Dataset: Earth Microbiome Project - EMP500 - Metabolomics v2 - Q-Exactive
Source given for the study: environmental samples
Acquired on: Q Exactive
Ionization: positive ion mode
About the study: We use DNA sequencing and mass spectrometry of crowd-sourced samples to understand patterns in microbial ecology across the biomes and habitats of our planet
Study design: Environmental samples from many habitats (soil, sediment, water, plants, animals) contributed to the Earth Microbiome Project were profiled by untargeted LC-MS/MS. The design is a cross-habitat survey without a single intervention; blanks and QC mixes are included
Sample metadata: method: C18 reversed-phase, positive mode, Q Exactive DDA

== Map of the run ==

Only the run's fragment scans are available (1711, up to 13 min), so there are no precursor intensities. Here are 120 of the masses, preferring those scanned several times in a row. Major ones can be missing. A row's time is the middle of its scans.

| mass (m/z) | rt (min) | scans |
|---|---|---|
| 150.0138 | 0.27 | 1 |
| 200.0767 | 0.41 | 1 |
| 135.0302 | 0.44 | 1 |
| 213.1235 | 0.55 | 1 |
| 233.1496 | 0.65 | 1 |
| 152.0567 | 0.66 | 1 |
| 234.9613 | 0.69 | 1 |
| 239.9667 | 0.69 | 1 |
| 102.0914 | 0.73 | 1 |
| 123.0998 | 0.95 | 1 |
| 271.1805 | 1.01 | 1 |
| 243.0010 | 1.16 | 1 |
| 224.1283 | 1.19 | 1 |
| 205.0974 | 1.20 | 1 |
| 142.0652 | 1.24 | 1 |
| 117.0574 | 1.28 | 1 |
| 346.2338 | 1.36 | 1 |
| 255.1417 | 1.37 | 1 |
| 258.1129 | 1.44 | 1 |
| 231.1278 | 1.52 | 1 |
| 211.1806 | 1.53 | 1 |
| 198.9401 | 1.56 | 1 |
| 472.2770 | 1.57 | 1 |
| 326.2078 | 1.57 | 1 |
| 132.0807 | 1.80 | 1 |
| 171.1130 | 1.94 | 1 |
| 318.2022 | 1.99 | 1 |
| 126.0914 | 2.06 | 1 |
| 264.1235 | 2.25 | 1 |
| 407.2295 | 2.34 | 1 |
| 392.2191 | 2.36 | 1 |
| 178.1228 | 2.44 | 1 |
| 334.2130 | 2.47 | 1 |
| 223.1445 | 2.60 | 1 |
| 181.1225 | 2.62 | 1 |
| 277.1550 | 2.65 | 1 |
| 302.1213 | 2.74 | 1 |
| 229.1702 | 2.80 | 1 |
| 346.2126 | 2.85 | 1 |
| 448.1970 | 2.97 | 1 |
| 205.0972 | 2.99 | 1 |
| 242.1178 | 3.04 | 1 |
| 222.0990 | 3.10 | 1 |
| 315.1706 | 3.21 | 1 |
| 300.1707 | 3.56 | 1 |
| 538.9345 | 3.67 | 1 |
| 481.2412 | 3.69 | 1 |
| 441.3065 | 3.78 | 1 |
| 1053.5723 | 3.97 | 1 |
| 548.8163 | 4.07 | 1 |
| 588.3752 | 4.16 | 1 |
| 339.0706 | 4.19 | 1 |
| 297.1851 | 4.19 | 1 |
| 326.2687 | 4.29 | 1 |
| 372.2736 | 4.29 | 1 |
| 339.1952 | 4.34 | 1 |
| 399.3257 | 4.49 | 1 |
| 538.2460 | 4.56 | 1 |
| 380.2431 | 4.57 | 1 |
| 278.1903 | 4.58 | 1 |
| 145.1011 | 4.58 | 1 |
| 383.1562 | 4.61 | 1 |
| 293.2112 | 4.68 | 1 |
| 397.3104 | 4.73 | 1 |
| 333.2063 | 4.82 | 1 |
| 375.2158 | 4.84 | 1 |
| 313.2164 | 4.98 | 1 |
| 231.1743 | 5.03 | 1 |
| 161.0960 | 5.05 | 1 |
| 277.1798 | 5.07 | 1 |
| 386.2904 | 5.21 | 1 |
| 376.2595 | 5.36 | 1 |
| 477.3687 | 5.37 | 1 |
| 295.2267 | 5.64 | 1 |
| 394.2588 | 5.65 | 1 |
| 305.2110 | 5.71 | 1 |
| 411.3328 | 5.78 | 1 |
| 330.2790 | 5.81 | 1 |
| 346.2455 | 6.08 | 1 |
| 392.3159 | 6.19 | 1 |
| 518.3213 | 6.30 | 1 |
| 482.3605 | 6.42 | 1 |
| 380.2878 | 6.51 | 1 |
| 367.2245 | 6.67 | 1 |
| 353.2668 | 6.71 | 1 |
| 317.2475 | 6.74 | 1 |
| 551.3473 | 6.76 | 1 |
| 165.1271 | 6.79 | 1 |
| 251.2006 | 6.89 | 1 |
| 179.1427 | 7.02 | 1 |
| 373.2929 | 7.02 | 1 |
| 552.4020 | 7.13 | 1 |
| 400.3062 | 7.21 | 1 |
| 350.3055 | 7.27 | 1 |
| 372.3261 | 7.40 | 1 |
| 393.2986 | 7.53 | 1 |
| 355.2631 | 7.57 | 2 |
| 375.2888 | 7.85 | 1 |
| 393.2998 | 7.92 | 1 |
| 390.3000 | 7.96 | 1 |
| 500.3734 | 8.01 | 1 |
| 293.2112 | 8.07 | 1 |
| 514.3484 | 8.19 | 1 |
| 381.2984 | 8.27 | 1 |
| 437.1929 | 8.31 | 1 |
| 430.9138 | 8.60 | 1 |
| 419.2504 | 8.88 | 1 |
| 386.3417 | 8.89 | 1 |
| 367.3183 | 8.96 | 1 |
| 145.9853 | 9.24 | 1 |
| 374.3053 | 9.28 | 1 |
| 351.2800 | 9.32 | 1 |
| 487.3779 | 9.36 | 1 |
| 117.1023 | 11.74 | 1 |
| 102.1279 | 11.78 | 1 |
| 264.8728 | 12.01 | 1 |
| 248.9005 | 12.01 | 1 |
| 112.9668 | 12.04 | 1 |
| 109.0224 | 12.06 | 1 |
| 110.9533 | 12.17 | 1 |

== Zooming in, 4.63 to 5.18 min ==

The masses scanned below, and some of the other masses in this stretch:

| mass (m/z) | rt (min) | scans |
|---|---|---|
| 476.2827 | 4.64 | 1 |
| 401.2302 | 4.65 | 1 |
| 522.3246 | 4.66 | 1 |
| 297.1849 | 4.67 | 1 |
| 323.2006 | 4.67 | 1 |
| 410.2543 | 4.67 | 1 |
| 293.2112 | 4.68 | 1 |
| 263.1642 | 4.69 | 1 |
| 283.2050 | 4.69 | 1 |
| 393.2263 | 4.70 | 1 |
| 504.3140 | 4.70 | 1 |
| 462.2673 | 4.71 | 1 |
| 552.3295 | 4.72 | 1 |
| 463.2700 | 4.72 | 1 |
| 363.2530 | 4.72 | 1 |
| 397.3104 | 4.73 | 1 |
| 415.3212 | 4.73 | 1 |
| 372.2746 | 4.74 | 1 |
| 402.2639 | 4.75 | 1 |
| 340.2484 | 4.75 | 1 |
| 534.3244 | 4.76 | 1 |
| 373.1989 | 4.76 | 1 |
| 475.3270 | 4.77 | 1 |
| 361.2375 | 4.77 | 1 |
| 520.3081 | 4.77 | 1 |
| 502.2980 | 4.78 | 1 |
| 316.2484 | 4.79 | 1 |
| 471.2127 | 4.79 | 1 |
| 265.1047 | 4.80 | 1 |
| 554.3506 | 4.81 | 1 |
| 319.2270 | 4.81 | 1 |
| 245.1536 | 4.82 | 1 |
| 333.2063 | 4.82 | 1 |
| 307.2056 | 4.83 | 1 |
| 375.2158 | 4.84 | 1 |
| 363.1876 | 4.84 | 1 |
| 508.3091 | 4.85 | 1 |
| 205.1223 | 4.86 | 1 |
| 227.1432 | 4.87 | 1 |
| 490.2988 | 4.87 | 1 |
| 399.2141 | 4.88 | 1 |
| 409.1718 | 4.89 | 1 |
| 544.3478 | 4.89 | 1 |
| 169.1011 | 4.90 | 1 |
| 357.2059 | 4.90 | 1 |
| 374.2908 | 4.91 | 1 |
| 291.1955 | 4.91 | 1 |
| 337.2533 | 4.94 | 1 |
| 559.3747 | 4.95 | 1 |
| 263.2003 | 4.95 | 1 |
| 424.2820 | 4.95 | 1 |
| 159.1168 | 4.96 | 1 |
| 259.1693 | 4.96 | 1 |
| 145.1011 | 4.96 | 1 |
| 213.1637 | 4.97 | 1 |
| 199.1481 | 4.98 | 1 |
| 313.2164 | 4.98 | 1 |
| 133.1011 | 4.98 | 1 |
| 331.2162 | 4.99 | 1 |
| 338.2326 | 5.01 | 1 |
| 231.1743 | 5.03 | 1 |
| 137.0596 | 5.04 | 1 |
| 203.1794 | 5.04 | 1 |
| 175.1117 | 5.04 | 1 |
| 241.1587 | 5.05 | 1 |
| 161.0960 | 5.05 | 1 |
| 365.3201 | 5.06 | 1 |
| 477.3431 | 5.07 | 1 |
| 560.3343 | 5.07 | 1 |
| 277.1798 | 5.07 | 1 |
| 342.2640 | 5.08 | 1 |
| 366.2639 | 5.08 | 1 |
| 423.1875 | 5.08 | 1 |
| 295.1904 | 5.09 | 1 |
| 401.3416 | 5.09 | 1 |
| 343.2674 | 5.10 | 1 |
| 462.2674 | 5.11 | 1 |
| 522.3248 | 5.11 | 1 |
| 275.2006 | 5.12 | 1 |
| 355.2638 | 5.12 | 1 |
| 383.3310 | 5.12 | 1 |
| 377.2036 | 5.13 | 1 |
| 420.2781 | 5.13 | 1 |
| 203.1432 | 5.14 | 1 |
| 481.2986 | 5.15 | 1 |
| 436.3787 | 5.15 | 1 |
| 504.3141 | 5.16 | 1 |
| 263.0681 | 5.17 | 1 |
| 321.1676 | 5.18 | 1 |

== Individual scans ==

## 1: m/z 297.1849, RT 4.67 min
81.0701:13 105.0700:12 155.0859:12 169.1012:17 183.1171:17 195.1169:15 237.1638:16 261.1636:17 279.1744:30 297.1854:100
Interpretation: The ion is C20H25O2+. (p = 1.00).
Assigned peaks: 81.0701 C6H9+ | 105.0700 C8H9+ | 155.0859 C12H11+ | 169.1012 C13H13+ | 183.1171 C14H15+ | 195.1169 C15H15+ | 237.1638 C18H21+ loss of C2H4O2 | 261.1636 C20H21+ loss of 2 H2O | 279.1744 C20H23O+ loss of H2O | 297.1854 C20H25O2+ precursor

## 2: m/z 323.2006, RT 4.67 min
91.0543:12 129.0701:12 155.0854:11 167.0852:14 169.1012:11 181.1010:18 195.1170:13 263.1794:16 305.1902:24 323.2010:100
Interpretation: The ion is C22H27O2+. (p = 1.00).
Assigned peaks: 91.0543 C7H7+ | 129.0701 C10H9+ | 155.0854 C12H11+ | 167.0852 C13H11+ | 169.1012 C13H13+ | 181.1010 C14H13+ | 195.1170 C15H15+ | 263.1794 C20H23+ loss of C2H4O2 | 305.1902 C22H25O+ loss of H2O | 323.2010 C22H27O2+ precursor

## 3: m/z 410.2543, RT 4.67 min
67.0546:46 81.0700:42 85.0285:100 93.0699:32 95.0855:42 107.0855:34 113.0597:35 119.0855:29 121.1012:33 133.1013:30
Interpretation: Lipid: CAR 15:4;O2 (C22H35NO6, [M+H]+).
Assigned peaks: 67.0546 C5H7+ | 81.0700 C6H9+ | 85.0285 C4H5O2+ | 93.0699 C7H9+ | 95.0855 C7H11+ | 107.0855 C8H11+ | 113.0597 C6H9O2+ | 119.0855 C9H11+ | 121.1012 C9H13+ | 133.1013 C10H13+

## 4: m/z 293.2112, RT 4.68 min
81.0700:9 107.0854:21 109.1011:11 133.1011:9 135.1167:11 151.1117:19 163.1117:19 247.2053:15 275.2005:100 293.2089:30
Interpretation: The ion is C18H29O3+. (p = 1.00).
Candidates for C18H28O3 [M+H]+, with the chance of each: 10-OPDA, CCC=CCC1C=CC(=O)C1CCCCCCCC(=O)O (9%) | FA 18:4+1O, CCC=CCC1C(=O)C=CC1CCCCCCCC(=O)O (8%) | 8-[5-[(E)-hex-1-enyl]furan-2-yl]octanoic acid, CCCCC=Cc1ccc(CCCCCCCC(=O)O)o1 (5%) | not listed (78%)
Assigned peaks: 81.0700 C6H9+ | 107.0854 C8H11+ | 109.1011 C8H13+ | 133.1011 C10H13+ | 135.1167 C10H15+ | 151.1117 C10H15O+ | 163.1117 C11H15O+ | 247.2053 C17H27O+ loss of CH2O2 | 275.2005 C18H27O2+ loss of H2O | 293.2089 C18H29O3+ precursor

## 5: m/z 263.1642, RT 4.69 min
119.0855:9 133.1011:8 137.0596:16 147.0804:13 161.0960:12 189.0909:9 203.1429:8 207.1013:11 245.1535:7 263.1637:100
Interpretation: The ion is C16H23O3+. (p = 1.00).
Assigned peaks: 119.0855 C9H11+ | 133.1011 C10H13+ | 137.0596 C8H9O2+ | 147.0804 C10H11O+ | 161.0960 C11H13O+ | 189.0909 C12H13O2+ loss of C4H10O | 203.1429 C14H19O+ loss of C2H4O2 | 207.1013 C12H15O3+ loss of C4H8 | 245.1535 C16H21O2+ loss of H2O | 263.1637 C16H23O3+ precursor

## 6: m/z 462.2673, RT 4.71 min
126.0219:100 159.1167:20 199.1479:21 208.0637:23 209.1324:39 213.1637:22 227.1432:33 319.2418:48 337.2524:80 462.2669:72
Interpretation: Ion formula probably C26H40NO4S+. (p = 0.64).
Assigned peaks: 126.0219 C2H8NO3S+ | 159.1167 C12H15+ | 199.1479 C15H19+ | 208.0637 C7H14NO4S+ | 209.1324 C16H17+ | 213.1637 C16H21+ | 227.1432 C16H19O+ | 319.2418 C24H31+ | 337.2524 C24H33O+ | 462.2669 C26H40NO4S+ precursor

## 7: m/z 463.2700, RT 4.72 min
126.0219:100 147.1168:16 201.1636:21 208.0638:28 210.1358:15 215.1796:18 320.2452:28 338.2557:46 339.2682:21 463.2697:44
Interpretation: Low-mass fragments fit 147.1168 C11H15+. No formula scored well. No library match.

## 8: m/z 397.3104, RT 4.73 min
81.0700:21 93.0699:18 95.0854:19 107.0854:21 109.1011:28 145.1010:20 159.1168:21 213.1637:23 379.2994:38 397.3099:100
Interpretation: The ion is C27H41O2+. (p = 1.00). Class: Steroids and steroid derivatives.
Assigned peaks: 81.0700 C6H9+ | 93.0699 C7H9+ | 95.0854 C7H11+ | 107.0854 C8H11+ | 109.1011 C8H13+ | 145.1010 C11H13+ | 159.1168 C12H15+ | 213.1637 C16H21+ | 379.2994 C27H39O+ loss of H2O | 397.3099 C27H41O2+ precursor

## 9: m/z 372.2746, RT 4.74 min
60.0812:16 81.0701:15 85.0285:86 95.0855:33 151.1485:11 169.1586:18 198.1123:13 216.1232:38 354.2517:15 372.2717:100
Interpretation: acylcarnitine; CAR 13:1;O; C20H37NO5; [M+H]+. The places of the oxygens and of any double bond are not determined.
Assigned peaks: 60.0812 C3H10N+ | 81.0701 C6H9+ | 85.0285 C4H5O2+ | 95.0855 C7H11+ | 151.1485 C11H19+ | 169.1586 C11H21O+ | 198.1123 C10H16NO3+ | 216.1232 C10H18NO4+ | 372.2717 C20H38NO5+ precursor

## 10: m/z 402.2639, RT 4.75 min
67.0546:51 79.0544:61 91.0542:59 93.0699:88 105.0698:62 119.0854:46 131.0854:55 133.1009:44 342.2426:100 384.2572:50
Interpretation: The ion is C24H36NO4+. (p = 0.99).
Assigned peaks: 67.0546 C5H7+ | 79.0544 C6H7+ | 91.0542 C7H7+ | 93.0699 C7H9+ | 105.0698 C8H9+ | 119.0854 C9H11+ | 131.0854 C10H11+ | 133.1009 C10H13+ | 342.2426 C22H32NO2+ loss of C2H4O2

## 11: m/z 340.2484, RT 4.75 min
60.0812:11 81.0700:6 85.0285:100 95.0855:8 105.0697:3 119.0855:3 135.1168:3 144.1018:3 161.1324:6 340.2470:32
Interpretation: [M+H]+ of CAR 12:2, C19H33NO4 (rule-based lipid annotation).
Assigned peaks: 60.0812 C3H10N+ | 81.0700 C6H9+ | 85.0285 C4H5O2+ | 95.0855 C7H11+ | 161.1324 C12H17+ | 340.2470 C19H34NO4+ precursor

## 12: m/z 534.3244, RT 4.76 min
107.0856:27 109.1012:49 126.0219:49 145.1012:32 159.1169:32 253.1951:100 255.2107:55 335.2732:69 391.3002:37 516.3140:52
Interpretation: Level 4: C30H48NO5S+.
Assigned peaks: 107.0856 C8H11+ | 109.1012 C8H13+ | 126.0219 C2H8NO3S+ | 145.1012 C11H13+ | 159.1169 C12H15+ | 253.1951 C19H25+ | 255.2107 C19H27+ | 335.2732 C25H35+ | 391.3002 C28H39O+ | 516.3140 C30H46NO4S+ loss of H2O

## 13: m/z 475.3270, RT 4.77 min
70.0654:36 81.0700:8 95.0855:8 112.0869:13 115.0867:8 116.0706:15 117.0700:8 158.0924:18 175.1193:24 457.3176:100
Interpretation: Candidate ion formulas, none certain: C26H43N4O4+ 0.72. The first would be C26H42N4O4 as [M+H]+. If C26H43N4O4+: assigned ions: 457.3176 C26H41N4O3+, 175.1193 C6H15N4O2+, 158.0924 C6H12N3O2+, 117.0700 C9H9+, 116.0706 C5H10NO2+, 115.0867 C5H11N2O+, 112.0869 C5H10N3+, 95.0855 C7H11+, 81.0700 C6H9+, 70.0654 C4H8N+. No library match.

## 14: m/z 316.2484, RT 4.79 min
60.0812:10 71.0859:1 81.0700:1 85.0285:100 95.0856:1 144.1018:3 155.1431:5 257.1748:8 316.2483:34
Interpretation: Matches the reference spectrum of CAR 10:0: C17H33NO4, ion [M+H]+. Belongs to acylcarnitine.
Assigned peaks: 60.0812 C3H10N+ | 71.0859 C5H11+ | 81.0700 C6H9+ | 85.0285 C4H5O2+ | 95.0856 C7H11+ | 144.1018 C7H14NO2+ | 155.1431 C10H19O+ | 257.1748 C14H25O4+ loss of C3H9N | 316.2483 C17H34NO4+ precursor

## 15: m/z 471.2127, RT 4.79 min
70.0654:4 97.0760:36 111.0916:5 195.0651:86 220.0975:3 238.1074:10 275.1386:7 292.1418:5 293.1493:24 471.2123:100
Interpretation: C25H31N2O7+; most likely C25H30N2O7 as [M+H]+. No structure assigned. (p = 0.78).
Assigned peaks: 70.0654 C4H8N+ | 97.0760 C5H9N2+ | 111.0916 C6H11N2+ | 195.0651 C10H11O4+ | 238.1074 C12H16NO4+ | 275.1386 C15H19N2O3+ | 293.1493 C15H21N2O4+ | 471.2123 C25H31N2O7+ precursor

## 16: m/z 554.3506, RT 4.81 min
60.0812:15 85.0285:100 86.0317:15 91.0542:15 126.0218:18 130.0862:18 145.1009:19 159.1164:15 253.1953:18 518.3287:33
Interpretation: Neutral losses: 2 H2O to 518.3287. Candidate ion formulas, none certain: C30H52NO6S+ 0.79. The first would be C30H51NO6S as [M+H]+. If C30H52NO6S+: fragments: 518.3287 C30H48NO4S+, 253.1953 C19H25+, 159.1164 C12H15+, 145.1009 C11H13+, 130.0862 C6H12NO2+, 126.0218 C2H8NO3S+, 91.0542 C7H7+, 85.0285 C4H5O2+, 60.0812 C3H10N+. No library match. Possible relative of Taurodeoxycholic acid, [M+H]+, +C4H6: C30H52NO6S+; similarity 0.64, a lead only.

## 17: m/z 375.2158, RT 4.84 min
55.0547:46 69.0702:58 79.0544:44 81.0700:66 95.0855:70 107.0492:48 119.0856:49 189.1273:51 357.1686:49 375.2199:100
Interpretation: Ion formula probably C20H32NaO5+. A better scan would help confirm this. (p = 0.81).
Assigned peaks: 55.0547 C4H7+ | 69.0702 C5H9+ | 79.0544 C6H7+ | 81.0700 C6H9+ | 95.0855 C7H11+ | 107.0492 C7H7O+ | 119.0856 C9H11+ | 189.1273 C13H17O+

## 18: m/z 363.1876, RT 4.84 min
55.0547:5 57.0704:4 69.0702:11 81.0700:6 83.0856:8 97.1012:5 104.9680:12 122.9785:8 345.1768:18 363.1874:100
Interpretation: Neutral losses: H2O to 345.1768. Low-mass fragments fit 97.1012 C7H13+, 83.0856 C6H11+, 81.0700 C6H9+, 69.0702 C5H9+, 57.0704 C4H9+, 55.0547 C4H7+. No formula scored well. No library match.

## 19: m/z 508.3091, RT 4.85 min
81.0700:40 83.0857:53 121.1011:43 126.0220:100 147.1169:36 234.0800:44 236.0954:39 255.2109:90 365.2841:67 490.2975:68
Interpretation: Ion formula probably C28H46NO5S+. (p = 0.80).
Assigned peaks: 81.0700 C6H9+ | 83.0857 C6H11+ | 121.1011 C9H13+ | 126.0220 C2H8NO3S+ | 147.1169 C11H15+ | 234.0800 C9H16NO4S+ | 236.0954 C9H18NO4S+ | 255.2109 C19H27+ | 365.2841 C26H37O+ | 490.2975 C28H44NO4S+ loss of H2O

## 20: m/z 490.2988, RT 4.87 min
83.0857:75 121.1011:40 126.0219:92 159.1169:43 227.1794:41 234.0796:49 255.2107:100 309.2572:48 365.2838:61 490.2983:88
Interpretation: Level 3: related to the [M+H-2H2O]+ ion of (((7a,12b)-7,12-dihydroxy-24-oxocholan-24-yl)amino)ethanesulfonic acid, CC(CCC(=O)NCCS(=O)(=O)O)C1CCC2C3C(O)CC4CCCCC4(C)C3CC(O)C12C, with +C2H2 (+26.0157 Da). Ion formula C28H44NO4S+. The scaffold is a hypothesis.
Assigned peaks: 83.0857 C6H11+ | 121.1011 C9H13+ | 126.0219 C2H8NO3S+ | 159.1169 C12H15+ | 227.1794 C17H23+ | 234.0796 C9H16NO4S+ | 255.2107 C19H27+ | 365.2838 C26H37O+ | 490.2983 C28H44NO4S+ precursor

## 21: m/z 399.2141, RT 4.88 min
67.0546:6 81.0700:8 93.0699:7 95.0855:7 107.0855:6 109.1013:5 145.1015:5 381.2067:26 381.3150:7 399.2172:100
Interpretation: Low-mass fragments fit 145.1015 C11H13+, 109.1013 C8H13+, 107.0855 C8H11+, 95.0855 C7H11+, 93.0699 C7H9+, 81.0700 C6H9+, 67.0546 C5H7+. No formula scored well. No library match.

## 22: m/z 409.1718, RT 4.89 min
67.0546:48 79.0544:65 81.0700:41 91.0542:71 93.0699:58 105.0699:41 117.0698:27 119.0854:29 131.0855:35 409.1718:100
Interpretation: Low-mass fragments fit 131.0855 C10H11+, 119.0854 C9H11+, 117.0698 C9H9+, 105.0699 C8H9+, 93.0699 C7H9+, 91.0542 C7H7+, 81.0700 C6H9+, 79.0544 C6H7+, 67.0546 C5H7+. Candidate ion formulas, none certain: C17H29O11+ 0.18. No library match.

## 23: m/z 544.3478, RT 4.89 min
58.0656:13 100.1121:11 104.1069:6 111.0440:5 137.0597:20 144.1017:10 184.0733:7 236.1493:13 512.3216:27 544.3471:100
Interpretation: Neutral losses: CH4O to 512.3216. Candidate ion formulas, none certain: C28H50NO9+ 0.83. If C28H50NO9+: assigned ions: 512.3216 C27H46NO8+, 236.1493 C10H22NO5+, 144.1017 C7H14NO2+, 137.0597 C8H9O2+, 111.0440 C6H7O2+, 104.1069 C5H14NO+, 100.1121 C6H14N+, 58.0656 C3H8N+. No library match.

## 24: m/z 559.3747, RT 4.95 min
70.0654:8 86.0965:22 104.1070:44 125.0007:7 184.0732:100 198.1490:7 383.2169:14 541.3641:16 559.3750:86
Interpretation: Neutral losses: H2O to 541.3641. Candidate ion formulas, none certain: C32H51N2O6+ 0.86. The first would be C32H50N2O6 as [M+H]+. If C32H51N2O6+: assigned product ions: 541.3641 C32H49N2O5+, 383.2169 C19H31N2O6+, 198.1490 C11H20NO2+, 104.1070 C5H14NO+, 86.0965 C5H12N+, 70.0654 C4H8N+. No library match.

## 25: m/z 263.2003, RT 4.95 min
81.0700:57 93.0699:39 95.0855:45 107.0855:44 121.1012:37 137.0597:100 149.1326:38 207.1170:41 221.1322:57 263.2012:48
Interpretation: Low-mass fragments fit 149.1326 C11H17+, 137.0597 C8H9O2+, 121.1012 C9H13+, 107.0855 C8H11+, 95.0855 C7H11+, 93.0699 C7H9+, 81.0700 C6H9+. No formula scored well. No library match.

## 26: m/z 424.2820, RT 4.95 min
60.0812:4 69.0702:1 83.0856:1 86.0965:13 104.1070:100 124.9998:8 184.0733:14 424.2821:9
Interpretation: Tentatively the lipid LPC O-12:1 (C20H42NO6P, [M+H]+). (p = 0.63).
Assigned peaks: 60.0812 C3H10N+ | 86.0965 C5H12N+ | 104.1070 C5H14NO+ | 124.9998 C2H6O4P+ | 184.0733 C5H15NO4P+ | 424.2821 C20H43NO6P+ precursor

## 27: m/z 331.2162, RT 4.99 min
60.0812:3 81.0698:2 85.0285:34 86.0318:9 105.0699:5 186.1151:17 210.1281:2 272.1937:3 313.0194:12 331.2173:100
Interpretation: Low-mass fragments fit 105.0699 C8H9+, 85.0285 C4H5O2+, 81.0698 C6H9+, 60.0812 C3H10N+. No formula scored well. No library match.

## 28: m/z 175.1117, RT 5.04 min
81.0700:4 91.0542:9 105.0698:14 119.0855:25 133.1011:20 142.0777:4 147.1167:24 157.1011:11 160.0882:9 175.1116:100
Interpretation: Neutral losses: H2O to 157.1011, CO to 147.1167, C2H2O to 133.1011. Low-mass fragments fit 157.1011 C12H13+, 147.1167 C11H15+, 133.1011 C10H13+, 119.0855 C9H11+, 105.0698 C8H9+, 91.0542 C7H7+, 81.0700 C6H9+. No formula scored well. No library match.

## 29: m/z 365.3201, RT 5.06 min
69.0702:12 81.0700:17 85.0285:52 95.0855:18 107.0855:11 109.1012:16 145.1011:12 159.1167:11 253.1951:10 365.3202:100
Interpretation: The ion is C27H41+. This ion alone may not settle the call. (p = 0.95).
Assigned peaks: 69.0702 C5H9+ | 81.0700 C6H9+ | 95.0855 C7H11+ | 107.0855 C8H11+ | 109.1012 C8H13+ | 145.1011 C11H13+ | 159.1167 C12H15+ | 253.1951 C19H25+ | 365.3202 C27H41+ precursor

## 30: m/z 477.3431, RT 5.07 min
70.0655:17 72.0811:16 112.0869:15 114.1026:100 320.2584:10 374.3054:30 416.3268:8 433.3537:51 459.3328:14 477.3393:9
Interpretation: The ion is C26H45N4O4+. (p = 0.99).
Assigned peaks: 70.0655 C4H8N+ | 72.0811 C4H10N+ | 112.0869 C5H10N3+ | 114.1026 C5H12N3+ | 320.2584 C20H34NO2+ | 374.3054 C24H40NO2+ | 416.3268 C25H42N3O2+ loss of CH3NO2 | 433.3537 C25H45N4O2+ loss of CO2 | 459.3328 C26H43N4O3+ loss of H2O | 477.3393 C26H45N4O4+ precursor

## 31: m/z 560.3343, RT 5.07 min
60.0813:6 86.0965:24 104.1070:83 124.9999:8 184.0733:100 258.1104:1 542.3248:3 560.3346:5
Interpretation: C28H51NO8P+; most likely C28H50NO8P as [M+H]+. No structure assigned. (p = 0.98). Class: Glycerophospholipids.
Assigned peaks: 60.0813 C3H10N+ | 86.0965 C5H12N+ | 104.1070 C5H14NO+ | 124.9999 C2H6O4P+ | 184.0733 C5H15NO4P+ | 560.3346 C28H51NO8P+ precursor

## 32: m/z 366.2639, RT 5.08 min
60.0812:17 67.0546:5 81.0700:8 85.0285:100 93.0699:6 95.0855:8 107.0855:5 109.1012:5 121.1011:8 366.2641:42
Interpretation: CAR 14:3, C21H35NO4, [M+H]+; acylcarnitine by its class-specific fragments.
Assigned peaks: 60.0812 C3H10N+ | 67.0546 C5H7+ | 81.0700 C6H9+ | 85.0285 C4H5O2+ | 93.0699 C7H9+ | 95.0855 C7H11+ | 107.0855 C8H11+ | 109.1012 C8H13+ | 121.1011 C9H13+ | 366.2641 C21H36NO4+ precursor

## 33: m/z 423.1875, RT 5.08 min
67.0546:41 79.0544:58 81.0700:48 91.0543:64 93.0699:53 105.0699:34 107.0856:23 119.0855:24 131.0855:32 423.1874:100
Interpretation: Candidate ion formulas, none certain: C19H27N4O7+ 0.73. The first would be C19H26N4O7 as [M+H]+. If C19H27N4O7+: peaks explained: 131.0855 C10H11+, 119.0855 C9H11+, 107.0856 C8H11+, 105.0699 C8H9+, 93.0699 C7H9+, 91.0543 C7H7+, 81.0700 C6H9+, 79.0544 C6H7+, 67.0546 C5H7+. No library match.

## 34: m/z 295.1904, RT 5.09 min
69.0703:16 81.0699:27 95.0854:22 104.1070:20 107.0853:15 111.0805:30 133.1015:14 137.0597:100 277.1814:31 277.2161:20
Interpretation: Low-mass fragments fit 137.0597 C8H9O2+, 133.1015 C10H13+, 111.0805 C7H11O+, 107.0853 C8H11+, 104.1070 C5H14NO+, 95.0854 C7H11+, 81.0699 C6H9+, 69.0703 C5H9+. No formula scored well. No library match.

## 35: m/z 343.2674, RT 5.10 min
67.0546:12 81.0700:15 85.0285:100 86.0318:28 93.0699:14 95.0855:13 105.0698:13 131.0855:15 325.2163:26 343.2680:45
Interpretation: The ion is C19H36NO4+. (p = 0.93) Class: Fatty Acyls. The selected precursor is its M+1 isotope peak.

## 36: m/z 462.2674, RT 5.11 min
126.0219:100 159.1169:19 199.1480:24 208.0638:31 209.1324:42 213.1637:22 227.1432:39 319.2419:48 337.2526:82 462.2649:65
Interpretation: Ion formula probably C26H40NO4S+. (p = 0.64).
Assigned peaks: 126.0219 C2H8NO3S+ | 159.1169 C12H15+ | 199.1480 C15H19+ | 208.0638 C7H14NO4S+ | 209.1324 C16H17+ | 213.1637 C16H21+ | 227.1432 C16H19O+ | 319.2419 C24H31+ | 337.2526 C24H33O+ | 462.2649 C26H40NO4S+ precursor

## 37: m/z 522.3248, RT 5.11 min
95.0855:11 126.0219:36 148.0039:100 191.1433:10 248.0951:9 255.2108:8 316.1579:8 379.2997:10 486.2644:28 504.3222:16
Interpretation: The ion is C29H48NO5S+. (p = 0.90). Class: Steroids and steroid derivatives. A better scan would help confirm this.
Assigned peaks: 95.0855 C7H11+ | 126.0219 C2H8NO3S+ | 191.1433 C13H19O+ | 248.0951 C10H18NO4S+ | 255.2108 C19H27+ | 316.1579 C15H26NO4S+ | 379.2997 C27H39O+

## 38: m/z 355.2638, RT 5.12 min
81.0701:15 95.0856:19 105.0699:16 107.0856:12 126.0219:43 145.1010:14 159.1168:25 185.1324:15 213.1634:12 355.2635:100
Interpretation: The ion is C24H35O2+. (p = 1.00). Class: Steroids and steroid derivatives.
Candidates for C24H38O4 [M+H-2H2O]+, with the chance of each: Apocholic acid, CC(CCC(=O)O)C1CCC2=C3CCC4CC(O)CCC4(C)C3CC(O)C21C (33%) | CC(CCC(=O)O)C1CCC2C3C(O)CC4CCC=CC4(C)C3CC(O)C12C (11%) | not listed (56%)
Assigned peaks: 81.0701 C6H9+ | 95.0856 C7H11+ | 105.0699 C8H9+ | 107.0856 C8H11+ | 145.1010 C11H13+ | 159.1168 C12H15+ | 185.1324 C14H17+ | 213.1634 C16H21+ | 355.2635 C24H35O2+ precursor

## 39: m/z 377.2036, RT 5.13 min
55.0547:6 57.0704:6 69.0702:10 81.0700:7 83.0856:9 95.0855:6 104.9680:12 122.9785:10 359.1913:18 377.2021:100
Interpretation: Low-mass fragments fit 95.0855 C7H11+, 83.0856 C6H11+, 81.0700 C6H9+, 69.0702 C5H9+, 57.0704 C4H9+, 55.0547 C4H7+. No formula scored well. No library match.

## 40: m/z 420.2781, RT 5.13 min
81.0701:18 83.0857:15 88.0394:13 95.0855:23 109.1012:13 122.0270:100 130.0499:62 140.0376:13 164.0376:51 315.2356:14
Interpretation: C21H42NO5S+; most likely C21H41NO5S as [M+H]+. No structure assigned. (p = 0.92). Class: Carboxylic acids and derivatives.
Assigned peaks: 81.0701 C6H9+ | 83.0857 C6H11+ | 88.0394 C3H6NO2+ | 95.0855 C7H11+ | 109.1012 C8H13+ | 122.0270 C3H8NO2S+ | 130.0499 C5H8NO3+ | 140.0376 C3H10NO3S+ | 164.0376 C5H10NO3S+ | 315.2356 C18H35O2S+

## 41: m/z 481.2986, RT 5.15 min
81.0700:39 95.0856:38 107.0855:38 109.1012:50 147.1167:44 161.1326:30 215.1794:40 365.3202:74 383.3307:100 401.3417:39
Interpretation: C27H45O5S+; most likely C27H48O7S as [M+H-2H2O]+. No structure assigned. (p = 0.79). Class: Steroids and steroid derivatives.
Assigned peaks: 81.0700 C6H9+ | 95.0856 C7H11+ | 107.0855 C8H11+ | 109.1012 C8H13+ | 147.1167 C11H15+ | 161.1326 C12H17+ | 215.1794 C16H23+ | 383.3307 C27H43O+ loss of H2O4S | 401.3417 C27H45O2+ loss of SO3

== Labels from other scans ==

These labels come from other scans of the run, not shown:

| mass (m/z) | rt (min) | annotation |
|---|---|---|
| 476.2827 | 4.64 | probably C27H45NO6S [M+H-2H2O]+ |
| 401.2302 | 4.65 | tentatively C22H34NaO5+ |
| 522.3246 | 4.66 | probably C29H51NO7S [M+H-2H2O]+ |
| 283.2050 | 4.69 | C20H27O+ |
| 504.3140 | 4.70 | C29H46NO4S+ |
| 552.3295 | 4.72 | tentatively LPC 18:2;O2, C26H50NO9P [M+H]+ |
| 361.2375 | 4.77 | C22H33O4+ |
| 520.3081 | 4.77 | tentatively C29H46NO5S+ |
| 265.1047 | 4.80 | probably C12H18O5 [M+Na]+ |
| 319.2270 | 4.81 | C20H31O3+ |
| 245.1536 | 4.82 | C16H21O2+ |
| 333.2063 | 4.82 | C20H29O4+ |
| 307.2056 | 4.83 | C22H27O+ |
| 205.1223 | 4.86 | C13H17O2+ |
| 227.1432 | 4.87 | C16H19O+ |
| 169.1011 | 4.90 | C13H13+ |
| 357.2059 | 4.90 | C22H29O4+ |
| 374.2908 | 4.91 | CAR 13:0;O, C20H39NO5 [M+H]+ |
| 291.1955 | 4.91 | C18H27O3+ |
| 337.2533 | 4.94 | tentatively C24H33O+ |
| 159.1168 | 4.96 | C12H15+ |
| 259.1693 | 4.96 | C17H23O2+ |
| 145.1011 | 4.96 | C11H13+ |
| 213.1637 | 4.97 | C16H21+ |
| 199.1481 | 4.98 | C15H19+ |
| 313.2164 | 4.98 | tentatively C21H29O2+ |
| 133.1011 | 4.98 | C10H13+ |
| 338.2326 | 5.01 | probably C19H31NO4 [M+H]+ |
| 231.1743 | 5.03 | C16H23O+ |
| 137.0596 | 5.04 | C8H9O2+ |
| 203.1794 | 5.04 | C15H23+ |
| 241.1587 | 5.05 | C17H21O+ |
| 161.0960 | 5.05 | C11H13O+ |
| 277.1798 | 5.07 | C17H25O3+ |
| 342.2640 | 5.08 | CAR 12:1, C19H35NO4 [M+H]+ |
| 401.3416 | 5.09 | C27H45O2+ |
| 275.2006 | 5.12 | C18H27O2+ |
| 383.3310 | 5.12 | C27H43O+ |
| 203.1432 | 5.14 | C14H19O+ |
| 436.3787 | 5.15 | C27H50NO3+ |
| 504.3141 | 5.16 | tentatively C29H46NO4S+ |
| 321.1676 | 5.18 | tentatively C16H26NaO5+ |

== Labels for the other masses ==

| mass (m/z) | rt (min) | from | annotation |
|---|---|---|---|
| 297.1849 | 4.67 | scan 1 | C20H25O2+ |
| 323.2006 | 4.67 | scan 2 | C22H27O2+ |
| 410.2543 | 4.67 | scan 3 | CAR 15:4;O2, C22H35NO6 [M+H]+ |
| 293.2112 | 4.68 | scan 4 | C18H29O3+ |
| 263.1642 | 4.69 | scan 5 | C16H23O3+ |
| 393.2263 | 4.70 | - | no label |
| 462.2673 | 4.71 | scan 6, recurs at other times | tentatively C26H40NO4S+ (perhaps background, or a peak's tail) |
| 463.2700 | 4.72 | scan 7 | no label |
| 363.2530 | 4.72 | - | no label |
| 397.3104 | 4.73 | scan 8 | C27H41O2+ |
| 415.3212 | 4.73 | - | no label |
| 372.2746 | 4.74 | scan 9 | CAR 13:1;O, C20H37NO5 [M+H]+ |
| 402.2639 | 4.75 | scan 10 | C24H36NO4+ |
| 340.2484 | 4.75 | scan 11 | CAR 12:2, C19H33NO4 [M+H]+ |
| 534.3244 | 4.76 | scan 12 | C30H48NO5S+ |
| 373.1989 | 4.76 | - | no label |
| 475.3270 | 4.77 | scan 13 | no label |
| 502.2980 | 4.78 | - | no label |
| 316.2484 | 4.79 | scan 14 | putatively CAR 10:0, C17H33NO4 [M+H]+ |
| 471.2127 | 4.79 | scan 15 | probably C25H30N2O7 [M+H]+ |
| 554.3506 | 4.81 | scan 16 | no label |
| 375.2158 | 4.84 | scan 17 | tentatively C20H32NaO5+ |
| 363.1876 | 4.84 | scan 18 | no label |
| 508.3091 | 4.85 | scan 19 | tentatively C28H46NO5S+ |
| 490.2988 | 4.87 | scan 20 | C28H44NO4S+ |
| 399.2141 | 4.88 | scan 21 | no label |
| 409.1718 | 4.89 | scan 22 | no label |
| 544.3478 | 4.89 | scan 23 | no label |
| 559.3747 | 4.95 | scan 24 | no label |
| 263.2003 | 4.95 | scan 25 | no label |
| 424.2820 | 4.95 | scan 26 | tentatively LPC O-12:1, C20H42NO6P [M+H]+ |
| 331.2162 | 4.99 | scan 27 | no label |
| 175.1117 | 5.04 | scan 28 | no label |
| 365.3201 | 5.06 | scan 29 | probably C27H41+ |
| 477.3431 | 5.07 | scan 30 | C26H45N4O4+ |
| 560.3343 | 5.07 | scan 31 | probably C28H50NO8P [M+H]+ |
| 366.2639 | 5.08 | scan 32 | CAR 14:3, C21H35NO4 [M+H]+ |
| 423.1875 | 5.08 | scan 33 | no label |
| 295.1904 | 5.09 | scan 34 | no label |
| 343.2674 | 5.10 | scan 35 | perhaps an isotope peak of C19H36NO4+ |
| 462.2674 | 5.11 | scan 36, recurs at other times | tentatively C26H40NO4S+ (perhaps background, or a peak's tail) |
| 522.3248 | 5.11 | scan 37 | probably C29H48NO5S+ |
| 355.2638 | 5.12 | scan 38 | C24H35O2+ |
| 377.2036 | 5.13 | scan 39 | no label |
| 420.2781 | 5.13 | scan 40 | probably C21H41NO5S [M+H]+ |
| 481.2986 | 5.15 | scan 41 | probably C27H48O7S [M+H-2H2O]+ |
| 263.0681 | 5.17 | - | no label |